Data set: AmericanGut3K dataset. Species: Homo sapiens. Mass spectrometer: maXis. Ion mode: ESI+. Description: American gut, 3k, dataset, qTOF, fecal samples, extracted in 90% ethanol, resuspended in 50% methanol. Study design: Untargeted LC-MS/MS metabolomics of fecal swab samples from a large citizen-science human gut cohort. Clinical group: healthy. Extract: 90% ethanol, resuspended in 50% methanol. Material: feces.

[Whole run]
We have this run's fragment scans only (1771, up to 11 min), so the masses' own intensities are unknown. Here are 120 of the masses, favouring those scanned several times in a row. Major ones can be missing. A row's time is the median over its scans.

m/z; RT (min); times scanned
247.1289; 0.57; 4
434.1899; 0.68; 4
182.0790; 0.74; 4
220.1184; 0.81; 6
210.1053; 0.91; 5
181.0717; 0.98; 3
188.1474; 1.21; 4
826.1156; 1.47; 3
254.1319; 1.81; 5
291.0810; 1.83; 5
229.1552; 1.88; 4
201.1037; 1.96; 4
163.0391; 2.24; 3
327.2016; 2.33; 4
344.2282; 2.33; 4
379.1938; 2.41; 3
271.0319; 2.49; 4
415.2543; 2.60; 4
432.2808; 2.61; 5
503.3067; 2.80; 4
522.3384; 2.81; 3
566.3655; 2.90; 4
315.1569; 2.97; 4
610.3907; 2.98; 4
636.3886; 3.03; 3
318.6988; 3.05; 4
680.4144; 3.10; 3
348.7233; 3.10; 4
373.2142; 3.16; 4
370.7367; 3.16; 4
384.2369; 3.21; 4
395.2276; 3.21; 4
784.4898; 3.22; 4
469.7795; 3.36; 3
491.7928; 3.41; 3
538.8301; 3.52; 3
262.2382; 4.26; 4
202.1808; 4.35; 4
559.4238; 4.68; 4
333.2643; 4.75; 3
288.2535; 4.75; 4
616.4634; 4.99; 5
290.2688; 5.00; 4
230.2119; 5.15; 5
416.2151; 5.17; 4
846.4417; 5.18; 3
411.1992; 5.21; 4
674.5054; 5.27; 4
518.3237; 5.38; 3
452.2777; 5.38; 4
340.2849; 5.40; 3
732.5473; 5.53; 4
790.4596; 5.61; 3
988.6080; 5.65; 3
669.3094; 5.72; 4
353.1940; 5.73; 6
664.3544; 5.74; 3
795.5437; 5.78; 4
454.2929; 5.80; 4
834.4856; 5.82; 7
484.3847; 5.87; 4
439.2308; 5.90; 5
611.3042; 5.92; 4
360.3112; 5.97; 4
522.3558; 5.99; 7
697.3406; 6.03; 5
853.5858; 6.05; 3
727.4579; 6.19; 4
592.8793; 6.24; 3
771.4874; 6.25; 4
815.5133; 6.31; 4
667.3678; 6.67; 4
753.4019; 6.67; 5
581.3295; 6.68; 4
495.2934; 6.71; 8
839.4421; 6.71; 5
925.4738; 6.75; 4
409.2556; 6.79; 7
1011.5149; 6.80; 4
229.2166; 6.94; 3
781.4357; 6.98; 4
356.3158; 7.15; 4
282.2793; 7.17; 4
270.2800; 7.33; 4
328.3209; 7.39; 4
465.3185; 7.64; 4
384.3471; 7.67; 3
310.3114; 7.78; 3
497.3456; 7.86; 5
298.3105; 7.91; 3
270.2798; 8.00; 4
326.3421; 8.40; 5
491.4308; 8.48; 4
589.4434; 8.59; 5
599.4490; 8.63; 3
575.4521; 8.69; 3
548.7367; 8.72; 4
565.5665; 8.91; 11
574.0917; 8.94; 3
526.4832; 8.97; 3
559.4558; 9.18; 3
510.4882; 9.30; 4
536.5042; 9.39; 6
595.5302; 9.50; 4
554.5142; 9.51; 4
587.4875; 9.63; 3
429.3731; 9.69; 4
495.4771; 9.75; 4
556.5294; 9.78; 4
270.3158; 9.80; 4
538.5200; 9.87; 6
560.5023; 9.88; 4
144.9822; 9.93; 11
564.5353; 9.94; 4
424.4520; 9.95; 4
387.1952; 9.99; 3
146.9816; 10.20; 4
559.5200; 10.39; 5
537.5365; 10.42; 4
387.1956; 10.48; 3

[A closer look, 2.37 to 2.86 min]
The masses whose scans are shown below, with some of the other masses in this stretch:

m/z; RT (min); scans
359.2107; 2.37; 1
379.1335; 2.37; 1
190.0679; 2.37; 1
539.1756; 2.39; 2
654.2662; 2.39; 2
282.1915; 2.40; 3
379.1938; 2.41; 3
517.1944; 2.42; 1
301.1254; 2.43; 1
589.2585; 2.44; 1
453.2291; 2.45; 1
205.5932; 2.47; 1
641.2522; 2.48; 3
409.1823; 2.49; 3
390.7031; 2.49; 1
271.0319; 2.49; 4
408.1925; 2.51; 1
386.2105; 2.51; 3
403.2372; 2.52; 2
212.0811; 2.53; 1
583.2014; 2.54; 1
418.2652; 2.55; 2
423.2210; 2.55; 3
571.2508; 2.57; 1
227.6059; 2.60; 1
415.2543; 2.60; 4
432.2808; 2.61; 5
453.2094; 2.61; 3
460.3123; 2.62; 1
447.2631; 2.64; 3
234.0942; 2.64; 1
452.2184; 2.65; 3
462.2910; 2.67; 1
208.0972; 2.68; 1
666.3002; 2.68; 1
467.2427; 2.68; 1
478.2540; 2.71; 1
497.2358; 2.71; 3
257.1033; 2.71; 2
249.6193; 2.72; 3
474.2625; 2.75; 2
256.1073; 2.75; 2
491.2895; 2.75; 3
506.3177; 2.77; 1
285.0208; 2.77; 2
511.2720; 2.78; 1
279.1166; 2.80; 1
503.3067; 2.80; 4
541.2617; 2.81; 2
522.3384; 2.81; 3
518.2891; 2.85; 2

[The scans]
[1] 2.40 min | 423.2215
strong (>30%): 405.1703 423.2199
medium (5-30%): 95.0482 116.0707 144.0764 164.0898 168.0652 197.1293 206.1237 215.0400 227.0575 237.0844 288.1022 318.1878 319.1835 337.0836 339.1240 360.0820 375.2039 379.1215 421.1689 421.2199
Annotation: By mass alone: 144.0764 C5H10N3O2+, 116.0707 C5H10NO2+.

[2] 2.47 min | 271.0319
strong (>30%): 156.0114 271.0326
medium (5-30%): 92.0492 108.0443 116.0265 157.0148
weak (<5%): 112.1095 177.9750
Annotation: Putatively sulfamethizole (C9H10N4O2S2, [M+H]+): Cc1nnc(NS(=O)(=O)c2ccc(N)cc2)s1.
Peaks:
92.0492 C6H6N+ (*c1ccc(N)cc1)
108.0443 C6H6NO+
156.0114 C6H6NO2S+ (*S(=O)(=O)c1ccc(N)cc1)
271.0326 precursor

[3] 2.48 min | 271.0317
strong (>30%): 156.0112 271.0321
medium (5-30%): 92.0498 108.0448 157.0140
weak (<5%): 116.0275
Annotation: sulfamethizole, C9H10N4O2S2, [M+H]+, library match (level 2). SMILES Cc1nnc(NS(=O)(=O)c2ccc(N)cc2)s1. Compound class: Benzenoids / Benzene and substituted derivatives.
Peaks:
92.0498 C6H6N+ (*c1ccc(N)cc1)
108.0448 C6H6NO+
116.0275 C3H6N3S+
156.0112 C6H6NO2S+ (*S(=O)(=O)c1ccc(N)cc1)
271.0321 precursor

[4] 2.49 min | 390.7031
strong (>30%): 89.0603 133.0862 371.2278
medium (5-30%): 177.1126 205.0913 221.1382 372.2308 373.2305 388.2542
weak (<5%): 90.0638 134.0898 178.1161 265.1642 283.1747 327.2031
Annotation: By mass alone: 89.0603 C4H9O2+.

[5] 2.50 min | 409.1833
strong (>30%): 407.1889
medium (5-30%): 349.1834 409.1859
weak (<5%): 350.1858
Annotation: Tentative composition C16H34KO9+. This ion alone may not settle the call. Much of the strong signal is not assigned to this ion.

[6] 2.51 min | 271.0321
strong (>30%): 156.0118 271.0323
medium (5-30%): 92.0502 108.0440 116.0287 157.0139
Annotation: C9H10N4O2S2, seen as [M+H]+. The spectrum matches sulfamethizole, O=S(=O)(Nc1nnc(C)s1)c1ccc(N)cc1 (MSI level 2).
Peaks:
92.0502 C6H6N+ (*c1ccc(N)cc1)
108.0440 C6H6NO+
116.0287 C3H6N3S+
156.0118 C6H6NO2S+ (*S(=O)(=O)c1ccc(N)cc1)
271.0323 precursor

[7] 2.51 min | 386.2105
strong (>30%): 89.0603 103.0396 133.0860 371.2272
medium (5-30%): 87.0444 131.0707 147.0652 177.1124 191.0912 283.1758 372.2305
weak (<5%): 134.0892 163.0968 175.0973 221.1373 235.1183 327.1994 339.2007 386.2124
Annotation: Likely magnesium adduct ion: MgC13H34N2O9+. Confidence 0.74.

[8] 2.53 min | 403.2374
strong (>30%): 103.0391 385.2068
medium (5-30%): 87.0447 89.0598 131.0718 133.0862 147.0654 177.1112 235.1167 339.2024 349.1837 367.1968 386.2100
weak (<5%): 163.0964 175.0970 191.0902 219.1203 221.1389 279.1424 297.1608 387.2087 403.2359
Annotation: Likely magnesium adduct ion: MgC14H36N4O6Na+. Confidence 0.73.

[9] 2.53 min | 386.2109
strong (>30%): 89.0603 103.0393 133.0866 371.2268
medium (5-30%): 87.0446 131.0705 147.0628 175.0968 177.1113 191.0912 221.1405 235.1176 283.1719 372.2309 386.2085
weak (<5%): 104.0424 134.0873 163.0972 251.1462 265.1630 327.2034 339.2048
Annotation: Likely magnesium adduct ion: MgC13H34N2O9+. Confidence 0.74.

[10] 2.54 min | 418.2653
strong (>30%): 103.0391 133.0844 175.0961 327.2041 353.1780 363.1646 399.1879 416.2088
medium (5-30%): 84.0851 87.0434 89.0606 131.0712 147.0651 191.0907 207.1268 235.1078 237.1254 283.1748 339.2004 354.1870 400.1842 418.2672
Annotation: By mass alone: 103.0391 C4H7O3+.

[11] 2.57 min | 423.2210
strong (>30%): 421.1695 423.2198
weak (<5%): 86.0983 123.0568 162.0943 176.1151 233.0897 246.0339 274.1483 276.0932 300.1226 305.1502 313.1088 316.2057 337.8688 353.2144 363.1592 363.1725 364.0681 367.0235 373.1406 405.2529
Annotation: Tentative composition C26H32ClN2O+. This scan alone may not settle the call.

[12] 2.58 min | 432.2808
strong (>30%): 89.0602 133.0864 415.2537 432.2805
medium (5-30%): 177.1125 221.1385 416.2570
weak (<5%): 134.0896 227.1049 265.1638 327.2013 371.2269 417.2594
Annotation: [M+NH4]+ of C18H38O10, probably Nonaethylene glycol, OCCOCCOCCOCCOCCOCCOCCOCCOCCO. Confidence 0.87. Likely class: Organooxygen compounds.
Structure candidates for C18H38O10 [M+NH4]+, most likely first:
Nonaethylene glycol, OCCOCCOCCOCCOCCOCCOCCOCCOCCO, p=0.87
none of these, p=0.13
Peaks:
89.0602 C4H9O2+ (*CCOCCO)
221.1385 C10H21O5+ (*CCOCCOCCOCCOCCO)
415.2537 C18H39O10+
432.2805 precursor

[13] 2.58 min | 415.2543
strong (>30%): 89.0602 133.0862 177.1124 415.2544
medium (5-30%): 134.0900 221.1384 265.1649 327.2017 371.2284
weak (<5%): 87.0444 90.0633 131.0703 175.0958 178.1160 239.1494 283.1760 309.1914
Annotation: Comes out with scan 12, and the two masses fit one molecule, C18H38O10, as [M+NH4]+ there and [M+H]+ here. Nonaethylene glycol, C18H38O10, [M+H]+, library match (level 2). SMILES OCCOCCOCCOCCOCCOCCOCCOCCOCCO.
Peaks:
87.0444 C4H7O2+
89.0602 C4H9O2+ (*CCOCCO)
131.0703 C6H11O3+
175.0958 C8H15O4+
221.1384 C10H21O5+ (*CCOCCOCCOCCOCCO)
239.1494 C10H23O6+ (*OCCOCCOCCOCCOCCO)
265.1649 C12H25O6+ (*CCOCCOCCOCCOCCOCCO)
283.1760 C12H27O7+ (*OCCOCCOCCOCCOCCOCCO)
309.1914 C14H29O7+ (*CCOCCOCCOCCOCCOCCOCCO)
327.2017 C14H31O8+ (*OCCOCCOCCOCCOCCOCCOCCO)
371.2284 C16H35O9+
415.2544 precursor

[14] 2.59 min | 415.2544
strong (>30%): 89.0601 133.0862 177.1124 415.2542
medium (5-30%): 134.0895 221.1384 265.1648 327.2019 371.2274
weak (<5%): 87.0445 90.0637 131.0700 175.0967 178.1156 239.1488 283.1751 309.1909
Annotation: Elutes with scan 12, and the two masses fit one molecule, C18H38O10, as [M+NH4]+ there and [M+H]+ here. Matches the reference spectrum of Nonaethylene glycol. Formula C18H38O10, ion [M+H]+, structure OCCOCCOCCOCCOCCOCCOCCOCCOCCO. Compound class: Organooxygen compounds.
Peaks:
87.0445 C4H7O2+
89.0601 C4H9O2+ (*CCOCCO)
131.0700 C6H11O3+
175.0967 C8H15O4+
221.1384 C10H21O5+ (*CCOCCOCCOCCOCCO)
239.1488 C10H23O6+ (*OCCOCCOCCOCCOCCO)
265.1648 C12H25O6+ (*CCOCCOCCOCCOCCOCCO)
283.1751 C12H27O7+ (*OCCOCCOCCOCCOCCOCCO)
309.1909 C14H29O7+ (*CCOCCOCCOCCOCCOCCOCCO)
327.2019 C14H31O8+ (*OCCOCCOCCOCCOCCOCCOCCO)
371.2274 C16H35O9+
415.2542 precursor

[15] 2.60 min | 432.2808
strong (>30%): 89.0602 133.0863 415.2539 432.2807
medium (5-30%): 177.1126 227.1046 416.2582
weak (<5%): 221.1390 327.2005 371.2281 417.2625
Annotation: [M+NH4]+ of C18H38O10, probably Nonaethylene glycol, OCCOCCOCCOCCOCCOCCOCCOCCOCCO. Confidence 0.87. Likely class: Organooxygen compounds.
Structure candidates for C18H38O10 [M+NH4]+, most likely first:
Nonaethylene glycol, OCCOCCOCCOCCOCCOCCOCCOCCOCCO, p=0.87
none of these, p=0.13
Peaks:
89.0602 C4H9O2+ (*CCOCCO)
221.1390 C10H21O5+ (*CCOCCOCCOCCOCCO)
415.2539 C18H39O10+
432.2807 precursor

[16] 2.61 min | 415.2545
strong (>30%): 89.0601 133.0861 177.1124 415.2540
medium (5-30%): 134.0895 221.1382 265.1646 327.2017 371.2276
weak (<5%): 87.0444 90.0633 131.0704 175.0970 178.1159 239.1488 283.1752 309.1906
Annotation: Elutes with scan 12, and together they fit one molecule, C18H38O10, as [M+NH4]+ there and [M+H]+ here. Neutral formula C18H38O10 ([M+H]+); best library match Nonaethylene glycol, SMILES OCCOCCOCCOCCOCCOCCOCCOCCOCCO. Compound class: Organooxygen compounds.
Peaks:
87.0444 C4H7O2+
89.0601 C4H9O2+ (*CCOCCO)
131.0704 C6H11O3+
175.0970 C8H15O4+
221.1382 C10H21O5+ (*CCOCCOCCOCCOCCO)
239.1488 C10H23O6+ (*OCCOCCOCCOCCOCCO)
265.1646 C12H25O6+ (*CCOCCOCCOCCOCCOCCO)
283.1752 C12H27O7+ (*OCCOCCOCCOCCOCCOCCO)
309.1906 C14H29O7+ (*CCOCCOCCOCCOCCOCCOCCO)
327.2017 C14H31O8+ (*OCCOCCOCCOCCOCCOCCOCCO)
371.2276 C16H35O9+
415.2540 precursor

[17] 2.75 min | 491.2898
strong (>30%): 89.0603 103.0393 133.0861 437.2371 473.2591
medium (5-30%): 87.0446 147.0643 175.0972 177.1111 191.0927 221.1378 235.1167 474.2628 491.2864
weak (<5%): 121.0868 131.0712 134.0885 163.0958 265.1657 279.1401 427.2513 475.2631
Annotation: By mass alone: 103.0393 C4H7O3+, 89.0603 C4H9O2+, 87.0446 C4H7O2+.

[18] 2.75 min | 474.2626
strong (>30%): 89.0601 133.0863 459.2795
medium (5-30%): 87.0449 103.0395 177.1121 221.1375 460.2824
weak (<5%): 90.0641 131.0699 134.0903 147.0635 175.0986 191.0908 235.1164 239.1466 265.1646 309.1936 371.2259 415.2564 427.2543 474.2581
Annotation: By mass alone: 103.0395 C4H7O3+, 89.0601 C4H9O2+, 87.0449 C4H7O2+.

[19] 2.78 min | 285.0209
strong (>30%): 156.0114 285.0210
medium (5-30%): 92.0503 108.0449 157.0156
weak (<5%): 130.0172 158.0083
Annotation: [M+H]+ of Sulfachloropyridazine (C10H9ClN4O2S); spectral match. Nc1ccc(S(=O)(=O)Nc2ccc(Cl)nn2)cc1 Alternative with the same formula: Sulfaclozine (Nc1ccc(S(=O)(=O)Nc2cncc(Cl)n2)cc1).
Peaks:
92.0503 C6H6N+
108.0449 C6H6NO+
130.0172 C4H5ClN3+
156.0114 C6H6NO2S+
285.0210 precursor

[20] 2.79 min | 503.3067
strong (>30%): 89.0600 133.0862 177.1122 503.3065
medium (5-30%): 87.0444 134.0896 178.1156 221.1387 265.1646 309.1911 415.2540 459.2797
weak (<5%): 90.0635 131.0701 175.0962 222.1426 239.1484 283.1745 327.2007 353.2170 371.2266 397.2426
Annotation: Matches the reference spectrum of undecaethylene glycol. Formula C22H46O12, ion [M+H]+, structure OCCOCCOCCOCCOCCOCCOCCOCCOCCOCCOCCO. Belongs to Organic oxygen compounds > Organooxygen compounds.
Peaks:
87.0444 C4H7O2+
89.0600 C4H9O2+ (*CCOCCO)
131.0701 C6H11O3+
175.0962 C8H15O4+
221.1387 C10H21O5+ (*CCOCCOCCOCCOCCO)
239.1484 C10H23O6+ (*OCCOCCOCCOCCOCCO)
265.1646 C12H25O6+ (*CCOCCOCCOCCOCCOCCO)
327.2007 C14H31O8+ (*OCCOCCOCCOCCOCCOCCOCCO)
503.3065 precursor

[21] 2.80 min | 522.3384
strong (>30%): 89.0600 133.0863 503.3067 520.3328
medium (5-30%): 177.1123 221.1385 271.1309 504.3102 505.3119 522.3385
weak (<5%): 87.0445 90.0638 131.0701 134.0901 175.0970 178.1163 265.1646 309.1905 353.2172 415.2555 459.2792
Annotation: By mass alone: 89.0600 C4H9O2+.

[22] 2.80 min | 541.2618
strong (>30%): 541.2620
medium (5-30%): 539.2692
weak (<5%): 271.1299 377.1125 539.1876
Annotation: Appears at about the same time as scan 20, and together they fit one molecule, C22H46O12, as [M+H]+ there and [M+K]+ here. That would make the ion C22H46KO12+.

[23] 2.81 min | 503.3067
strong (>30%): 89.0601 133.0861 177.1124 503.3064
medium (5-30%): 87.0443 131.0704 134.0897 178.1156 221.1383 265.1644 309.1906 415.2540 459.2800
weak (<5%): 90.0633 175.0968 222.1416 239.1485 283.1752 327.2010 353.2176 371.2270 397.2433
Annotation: Level 2: undecaethylene glycol | C22H46O12 | [M+H]+ | C(COCCOCCOCCOCCOCCOCCO)OCCOCCOCCOCCO. (Organooxygen compounds).
Peaks:
87.0443 C4H7O2+
89.0601 C4H9O2+ (*CCOCCO)
131.0704 C6H11O3+
175.0968 C8H15O4+
221.1383 C10H21O5+ (*CCOCCOCCOCCOCCO)
239.1485 C10H23O6+ (*OCCOCCOCCOCCOCCO)
265.1644 C12H25O6+ (*CCOCCOCCOCCOCCOCCO)
283.1752 C12H27O7+ (*OCCOCCOCCOCCOCCOCCO)
327.2010 C14H31O8+ (*OCCOCCOCCOCCOCCOCCOCCO)
503.3064 precursor

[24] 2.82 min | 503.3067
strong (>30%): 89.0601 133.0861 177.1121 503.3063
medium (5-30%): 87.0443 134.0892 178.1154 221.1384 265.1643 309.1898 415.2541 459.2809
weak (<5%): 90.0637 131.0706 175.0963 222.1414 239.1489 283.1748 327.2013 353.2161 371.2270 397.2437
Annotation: undecaethylene glycol, C22H46O12, [M+H]+, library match (level 2). SMILES C(COCCOCCOCCOCCOCCOCCOCCO)OCCOCCOCCO. Belongs to Organic oxygen compounds / Organooxygen compounds.
Peaks:
87.0443 C4H7O2+
89.0601 C4H9O2+ (*CCOCCO)
131.0706 C6H11O3+
175.0963 C8H15O4+
221.1384 C10H21O5+ (*CCOCCOCCOCCOCCO)
239.1489 C10H23O6+ (*OCCOCCOCCOCCOCCO)
265.1643 C12H25O6+ (*CCOCCOCCOCCOCCOCCO)
283.1748 C12H27O7+ (*OCCOCCOCCOCCOCCOCCO)
327.2013 C14H31O8+ (*OCCOCCOCCOCCOCCOCCOCCO)
459.2809 C20H43O11+
503.3063 precursor

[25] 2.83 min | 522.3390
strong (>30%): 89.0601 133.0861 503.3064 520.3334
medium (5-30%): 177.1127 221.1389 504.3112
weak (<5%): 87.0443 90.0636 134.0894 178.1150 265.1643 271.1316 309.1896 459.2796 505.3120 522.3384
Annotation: By mass alone: 89.0601 C4H9O2+.

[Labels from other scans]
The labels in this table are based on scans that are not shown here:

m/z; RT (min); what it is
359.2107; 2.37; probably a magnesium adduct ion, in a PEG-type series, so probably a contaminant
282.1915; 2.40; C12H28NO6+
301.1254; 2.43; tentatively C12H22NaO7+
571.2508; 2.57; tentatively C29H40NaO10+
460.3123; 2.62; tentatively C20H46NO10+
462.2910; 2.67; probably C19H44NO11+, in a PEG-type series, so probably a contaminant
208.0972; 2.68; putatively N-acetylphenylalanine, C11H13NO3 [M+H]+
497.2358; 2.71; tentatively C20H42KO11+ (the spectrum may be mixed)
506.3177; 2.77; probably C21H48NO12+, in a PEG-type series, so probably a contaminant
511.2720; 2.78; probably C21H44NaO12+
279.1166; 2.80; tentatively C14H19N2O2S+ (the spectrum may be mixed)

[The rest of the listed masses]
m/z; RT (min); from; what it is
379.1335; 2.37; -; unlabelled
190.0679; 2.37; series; probably an ethoxylated polymer, in a series 44.026 Da apart in neutral mass
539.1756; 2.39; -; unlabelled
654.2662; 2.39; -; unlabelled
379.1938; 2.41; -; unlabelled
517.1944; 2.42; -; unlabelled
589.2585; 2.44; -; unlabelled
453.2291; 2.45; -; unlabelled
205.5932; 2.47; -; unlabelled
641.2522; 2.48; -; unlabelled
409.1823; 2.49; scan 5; tentatively C16H34KO9+ (the spectrum may be mixed)
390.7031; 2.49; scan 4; unlabelled
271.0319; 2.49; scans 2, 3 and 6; putatively sulfamethizole, C9H10N4O2S2 [M+H]+, often an added standard
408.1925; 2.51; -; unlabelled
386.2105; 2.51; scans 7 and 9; probably a magnesium adduct ion
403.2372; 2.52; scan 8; probably a magnesium adduct ion, in a PEG-type series, so probably a contaminant
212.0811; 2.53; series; probably an ethoxylated polymer, in a series 44.026 Da apart in neutral mass
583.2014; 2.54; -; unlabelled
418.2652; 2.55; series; probably an ethoxylated polymer, in a series 44.026 Da apart in neutral mass
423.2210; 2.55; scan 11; tentatively C26H32ClN2O+
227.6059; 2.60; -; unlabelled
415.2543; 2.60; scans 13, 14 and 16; putatively Nonaethylene glycol, C18H38O10 [M+H]+, usually a lab contaminant
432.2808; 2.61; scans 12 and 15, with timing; probably [M+NH4]+ of the molecule that gives 415.2543 (putatively Nonaethylene glycol), usually a lab contaminant
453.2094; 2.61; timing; probably [M+K]+ of the molecule that gives 415.2543 (putatively Nonaethylene glycol), usually a lab contaminant
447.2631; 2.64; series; probably an ethoxylated polymer, in a series 44.026 Da apart in neutral mass
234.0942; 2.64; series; probably an ethoxylated polymer, in a series 44.026 Da apart in neutral mass
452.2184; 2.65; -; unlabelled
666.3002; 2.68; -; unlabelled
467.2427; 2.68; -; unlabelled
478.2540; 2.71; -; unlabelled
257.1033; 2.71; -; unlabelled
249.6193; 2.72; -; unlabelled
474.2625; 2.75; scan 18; unlabelled
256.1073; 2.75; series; probably an ethoxylated polymer, in a series 44.026 Da apart in neutral mass
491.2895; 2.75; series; probably an ethoxylated polymer, in a series 44.026 Da apart in neutral mass
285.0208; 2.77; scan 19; putatively Sulfachloropyridazine or an isomer, C10H9ClN4O2S [M+H]+, often an added standard
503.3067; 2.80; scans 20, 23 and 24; putatively undecaethylene glycol, C22H46O12 [M+H]+, usually a lab contaminant
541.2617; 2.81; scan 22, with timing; probably [M+K]+ of the molecule that gives 503.3067 (putatively undecaethylene glycol), usually a lab contaminant
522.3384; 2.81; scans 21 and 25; unlabelled
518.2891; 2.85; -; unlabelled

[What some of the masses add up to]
- At 2.60 min, 3 masses probably come from one molecule, putatively Nonaethylene glycol (C18H38O10), usually a lab contaminant: 415.2543 [M+H]+, 432.2808 [M+NH4]+ and 453.2094 [M+K]+.
- At 2.80 min, 2 masses probably come from one molecule, putatively undecaethylene glycol (C22H46O12), usually a lab contaminant: 503.3067 [M+H]+ and 541.2617 [M+K]+.